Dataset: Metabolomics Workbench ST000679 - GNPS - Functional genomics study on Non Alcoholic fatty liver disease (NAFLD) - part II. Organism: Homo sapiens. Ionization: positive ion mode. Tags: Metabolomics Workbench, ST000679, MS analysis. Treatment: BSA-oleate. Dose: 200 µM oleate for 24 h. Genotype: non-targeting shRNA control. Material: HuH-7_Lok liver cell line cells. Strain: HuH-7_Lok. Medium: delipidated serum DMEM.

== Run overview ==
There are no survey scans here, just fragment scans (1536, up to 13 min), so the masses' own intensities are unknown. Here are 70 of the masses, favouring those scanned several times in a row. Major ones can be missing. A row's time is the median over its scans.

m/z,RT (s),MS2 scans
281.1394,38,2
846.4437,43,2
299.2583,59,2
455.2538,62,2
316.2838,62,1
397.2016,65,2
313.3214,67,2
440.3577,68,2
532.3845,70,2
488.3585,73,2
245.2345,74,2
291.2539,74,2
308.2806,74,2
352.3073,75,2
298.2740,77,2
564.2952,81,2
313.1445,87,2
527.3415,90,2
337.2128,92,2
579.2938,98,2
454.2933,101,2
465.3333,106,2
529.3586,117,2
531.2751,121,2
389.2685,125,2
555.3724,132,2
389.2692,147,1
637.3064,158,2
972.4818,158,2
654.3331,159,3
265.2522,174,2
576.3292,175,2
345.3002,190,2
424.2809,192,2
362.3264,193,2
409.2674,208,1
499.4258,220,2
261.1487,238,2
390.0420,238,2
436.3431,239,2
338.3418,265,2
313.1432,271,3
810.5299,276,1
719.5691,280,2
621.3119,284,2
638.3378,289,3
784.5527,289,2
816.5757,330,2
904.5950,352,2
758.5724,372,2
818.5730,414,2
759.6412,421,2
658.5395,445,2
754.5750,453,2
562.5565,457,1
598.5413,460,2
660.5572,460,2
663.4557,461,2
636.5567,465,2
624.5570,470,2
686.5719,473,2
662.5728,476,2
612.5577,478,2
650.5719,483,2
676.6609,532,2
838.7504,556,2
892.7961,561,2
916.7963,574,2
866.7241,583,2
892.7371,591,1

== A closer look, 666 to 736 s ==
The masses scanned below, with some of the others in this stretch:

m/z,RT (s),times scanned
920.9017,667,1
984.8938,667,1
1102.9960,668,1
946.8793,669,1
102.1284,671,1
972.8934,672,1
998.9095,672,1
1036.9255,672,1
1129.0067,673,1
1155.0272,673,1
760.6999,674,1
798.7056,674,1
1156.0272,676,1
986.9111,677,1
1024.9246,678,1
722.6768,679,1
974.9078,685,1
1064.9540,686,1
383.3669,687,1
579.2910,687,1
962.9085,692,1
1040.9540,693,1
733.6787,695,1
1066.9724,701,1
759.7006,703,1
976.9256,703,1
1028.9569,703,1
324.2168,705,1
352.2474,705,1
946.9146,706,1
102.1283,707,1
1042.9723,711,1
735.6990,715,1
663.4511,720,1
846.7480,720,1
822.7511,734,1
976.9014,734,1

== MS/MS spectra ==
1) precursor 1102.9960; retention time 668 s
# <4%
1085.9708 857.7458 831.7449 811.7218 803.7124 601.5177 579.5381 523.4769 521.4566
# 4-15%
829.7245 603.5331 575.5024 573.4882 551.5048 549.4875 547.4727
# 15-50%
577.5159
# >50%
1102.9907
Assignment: Tentative composition C69H132NO8+.

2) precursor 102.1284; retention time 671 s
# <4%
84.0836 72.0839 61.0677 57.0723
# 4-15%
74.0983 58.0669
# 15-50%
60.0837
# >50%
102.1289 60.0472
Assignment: Tentative composition C6H16N+. Possibly formed in the source.

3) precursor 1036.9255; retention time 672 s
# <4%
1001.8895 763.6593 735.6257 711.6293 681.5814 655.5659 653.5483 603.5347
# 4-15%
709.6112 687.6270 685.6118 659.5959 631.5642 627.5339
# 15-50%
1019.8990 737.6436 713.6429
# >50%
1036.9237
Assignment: Tentative composition C67H122NO6+.
Peaks: 1036.9237 C67H122NO6+ precursor | 1019.8990 C67H119O6+ loss of NH3 | 1001.8895 C67H117O5+ loss of H2O + NH3 | 763.6593 C51H87O4+ | 737.6436 C49H85O4+ | 735.6257 C49H83O4+ | 713.6429 C47H85O4+ | 711.6293 C47H83O4+ | 709.6112 C47H81O4+ | 687.6270 C45H83O4+ | 685.6118 C45H81O4+ | 681.5814 C45H77O4+ | 659.5959 C43H79O4+ | 655.5659 C43H75O4+ | 653.5483 C43H73O4+ | 631.5642 C41H75O4+ | 627.5339 C41H71O4+ | 603.5347 C39H71O4+

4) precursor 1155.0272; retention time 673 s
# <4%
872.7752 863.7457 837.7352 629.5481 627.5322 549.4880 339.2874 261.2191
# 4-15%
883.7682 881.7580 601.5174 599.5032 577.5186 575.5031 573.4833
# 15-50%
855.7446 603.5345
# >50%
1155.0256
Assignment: [M+NH4]+ of C73H132O8; a weak lead is CCCCCC=CCC=CCCCCCCCC(=O)OCC(COC(=O)CCCCCCCC=CCC=CCCCCC)OC(=O)CCCC(CCCCCCCCCCCCC)OC(=O)CCCCCCCCCCCCCCC or something close to it.

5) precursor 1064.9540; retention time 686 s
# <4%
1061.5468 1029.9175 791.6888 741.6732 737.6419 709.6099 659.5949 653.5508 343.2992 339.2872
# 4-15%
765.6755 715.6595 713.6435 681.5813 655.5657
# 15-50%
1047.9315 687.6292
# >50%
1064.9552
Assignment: Likely formula C69H122O6 ([M+NH4]+, ion C69H126NO6+). Estimated probability 0.88.
Peaks: 1064.9552 C69H126NO6+ precursor | 1047.9315 C69H123O6+ loss of NH3 | 1029.9175 C69H121O5+ loss of H2O + NH3 | 791.6888 C53H91O4+ | 765.6755 C51H89O4+ | 741.6732 C49H89O4+ | 737.6419 C49H85O4+ | 715.6595 C47H87O4+ | 713.6435 C47H85O4+ | 709.6099 C47H81O4+ | 687.6292 C45H83O4+ | 681.5813 C45H77O4+ | 659.5949 C43H79O4+ | 655.5657 C43H75O4+ | 653.5508 C43H73O4+ | 343.2992 C24H39O+

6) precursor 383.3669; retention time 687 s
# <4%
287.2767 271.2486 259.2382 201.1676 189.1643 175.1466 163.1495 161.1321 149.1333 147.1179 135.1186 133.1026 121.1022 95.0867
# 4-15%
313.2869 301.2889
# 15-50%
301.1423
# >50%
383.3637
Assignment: Small ions: 161.1321 C12H17+, 149.1333 C11H17+, 147.1179 C11H15+, 121.1022 C9H13+, 95.0867 C7H11+. No confident formula. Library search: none.

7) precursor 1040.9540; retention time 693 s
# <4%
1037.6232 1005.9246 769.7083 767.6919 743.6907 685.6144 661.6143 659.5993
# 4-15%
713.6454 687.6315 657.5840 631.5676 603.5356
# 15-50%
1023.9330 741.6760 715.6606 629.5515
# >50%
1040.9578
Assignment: Likely formula C67H122O6 ([M+NH4]+, ion C67H126NO6+). Estimated probability 0.71.
Peaks: 1040.9578 C67H126NO6+ precursor | 1023.9330 C67H123O6+ loss of NH3 | 1005.9246 C67H121O5+ loss of H2O + NH3 | 769.7083 C51H93O4+ | 767.6919 C51H91O4+ | 743.6907 C49H91O4+ | 741.6760 C49H89O4+ | 715.6606 C47H87O4+ | 713.6454 C47H85O4+ | 687.6315 C45H83O4+ | 685.6144 C45H81O4+ | 661.6143 C43H81O4+ | 659.5993 C43H79O4+ | 657.5840 C43H77O4+ | 631.5676 C41H75O4+ | 629.5515 C41H73O4+ | 603.5356 C39H71O4+

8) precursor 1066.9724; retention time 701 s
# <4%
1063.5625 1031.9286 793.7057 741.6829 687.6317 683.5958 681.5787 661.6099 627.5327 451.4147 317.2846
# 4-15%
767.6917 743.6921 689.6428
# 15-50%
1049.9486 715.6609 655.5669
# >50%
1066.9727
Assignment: Likely formula C69H124O6 ([M+NH4]+, ion C69H128NO6+). Estimated probability 0.74.
Peaks: 1066.9727 C69H128NO6+ precursor | 1049.9486 C69H125O6+ loss of NH3 | 793.7057 C53H93O4+ | 767.6917 C51H91O4+ | 743.6921 C49H91O4+ | 715.6609 C47H87O4+ | 689.6428 C45H85O4+ | 687.6317 C45H83O4+ | 683.5958 C45H79O4+ | 681.5787 C45H77O4+ | 661.6099 C43H81O4+ | 655.5669 C43H75O4+ | 627.5327 C41H71O4+ | 451.4147 C29H55O3+ | 317.2846 C22H37O+

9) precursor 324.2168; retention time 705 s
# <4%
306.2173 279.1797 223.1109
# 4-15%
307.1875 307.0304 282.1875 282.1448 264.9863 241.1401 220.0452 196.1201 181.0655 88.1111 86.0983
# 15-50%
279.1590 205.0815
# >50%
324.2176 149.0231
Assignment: Tentative composition C18H30NO4+. Estimated probability 0.76.
Peaks: 324.2176 C18H30NO4+ precursor | 279.1590 C16H23O4+ loss of C2H7N | 149.0231 C8H5O3+ | 88.1111 C5H14N+

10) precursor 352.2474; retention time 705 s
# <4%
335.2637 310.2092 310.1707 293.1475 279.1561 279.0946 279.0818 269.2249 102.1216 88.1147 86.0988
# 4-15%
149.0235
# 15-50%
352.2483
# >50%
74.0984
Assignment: Ion formula C20H34NO4+; adduct and structure open. This scan alone may not settle the call.

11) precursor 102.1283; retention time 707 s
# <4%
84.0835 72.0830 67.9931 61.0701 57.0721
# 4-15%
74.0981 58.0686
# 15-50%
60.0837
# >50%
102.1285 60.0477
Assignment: Tentative composition C6H16N+.

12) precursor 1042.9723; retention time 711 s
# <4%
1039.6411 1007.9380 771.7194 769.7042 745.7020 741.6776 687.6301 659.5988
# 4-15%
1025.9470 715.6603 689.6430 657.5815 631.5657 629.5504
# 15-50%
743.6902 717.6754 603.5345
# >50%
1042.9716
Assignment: Tentative composition C67H128NO6+.
Peaks: 1042.9716 C67H128NO6+ precursor | 1025.9470 C67H125O6+ loss of NH3 | 771.7194 C51H95O4+ | 769.7042 C51H93O4+ | 743.6902 C49H91O4+ | 717.6754 C47H89O4+ | 715.6603 C47H87O4+ | 689.6430 C45H85O4+ | 687.6301 C45H83O4+ | 659.5988 C43H79O4+ | 657.5815 C43H77O4+ | 631.5657 C41H75O4+ | 629.5504 C41H73O4+ | 603.5345 C39H71O4+

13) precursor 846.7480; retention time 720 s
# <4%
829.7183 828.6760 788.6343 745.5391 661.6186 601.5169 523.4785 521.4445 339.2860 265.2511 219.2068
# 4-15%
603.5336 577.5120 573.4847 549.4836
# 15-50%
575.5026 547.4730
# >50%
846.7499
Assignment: Likely formula C53H96O6 ([M+NH4]+, ion C53H100NO6+). Estimated probability 0.97.
Peaks: 846.7499 C53H100NO6+ precursor | 603.5336 C39H71O4+ | 601.5169 C39H69O4+ | 575.5026 C37H67O4+ | 573.4847 C37H65O4+ | 547.4730 C35H63O4+ | 265.2511 C18H33O+

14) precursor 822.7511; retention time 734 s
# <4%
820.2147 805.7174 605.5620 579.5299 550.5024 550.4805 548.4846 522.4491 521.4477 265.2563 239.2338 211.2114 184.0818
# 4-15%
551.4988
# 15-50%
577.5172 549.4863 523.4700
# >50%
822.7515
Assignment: Lipid: TG 48:1 (C51H96O6, [M+NH4]+). Sum composition; the individual chains are not resolved.
Peaks: 822.7515 C51H100NO6+ precursor | 577.5172 C37H69O4+ | 549.4863 C35H65O4+ | 523.4700 C33H63O4+ | 522.4491 C32H60NO4+

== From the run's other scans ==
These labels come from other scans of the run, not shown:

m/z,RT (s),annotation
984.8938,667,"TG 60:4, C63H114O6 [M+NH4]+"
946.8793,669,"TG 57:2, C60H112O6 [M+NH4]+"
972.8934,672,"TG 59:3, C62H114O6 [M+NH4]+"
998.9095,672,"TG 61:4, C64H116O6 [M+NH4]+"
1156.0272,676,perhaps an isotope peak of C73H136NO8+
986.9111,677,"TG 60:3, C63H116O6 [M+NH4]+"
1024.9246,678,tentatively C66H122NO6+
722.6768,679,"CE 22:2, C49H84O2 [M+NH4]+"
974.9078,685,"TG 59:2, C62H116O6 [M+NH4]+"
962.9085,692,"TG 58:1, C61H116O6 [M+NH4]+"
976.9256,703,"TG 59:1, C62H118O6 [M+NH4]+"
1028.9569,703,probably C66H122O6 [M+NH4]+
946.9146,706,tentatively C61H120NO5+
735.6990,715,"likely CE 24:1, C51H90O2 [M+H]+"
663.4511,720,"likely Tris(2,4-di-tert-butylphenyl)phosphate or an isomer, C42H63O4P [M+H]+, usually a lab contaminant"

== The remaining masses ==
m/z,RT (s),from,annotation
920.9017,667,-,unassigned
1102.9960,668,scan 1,tentatively C69H132NO8+
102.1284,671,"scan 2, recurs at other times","tentatively C6H16N+ (perhaps background, or a peak's tail)"
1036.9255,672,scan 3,tentatively C67H122NO6+
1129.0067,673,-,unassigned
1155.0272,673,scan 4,"tentatively CCCCCC=CCC=CCCCCCCCC(=O)OCC(COC(=O)CCCCCCCC=CCC=CCCCCC)OC(=O)CCCC(CCCCCCCCCCCCC)OC(=O)CCCCCCCCCCCCCCC or an isomer, C73H132O8 [M+NH4]+"
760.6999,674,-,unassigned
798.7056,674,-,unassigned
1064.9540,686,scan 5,probably C69H122O6 [M+NH4]+
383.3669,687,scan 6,unassigned
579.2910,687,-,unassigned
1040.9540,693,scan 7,probably C67H122O6 [M+NH4]+
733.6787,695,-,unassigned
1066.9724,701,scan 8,probably C69H124O6 [M+NH4]+
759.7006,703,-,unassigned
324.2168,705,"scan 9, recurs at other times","tentatively C18H30NO4+ (perhaps background, or a peak's tail)"
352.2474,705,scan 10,probably C20H34NO4+
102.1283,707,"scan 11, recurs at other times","tentatively C6H16N+ (perhaps background, or a peak's tail)"
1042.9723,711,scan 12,tentatively C67H128NO6+
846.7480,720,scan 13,probably C53H96O6 [M+NH4]+
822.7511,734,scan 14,"TG 48:1, C51H96O6 [M+NH4]+"
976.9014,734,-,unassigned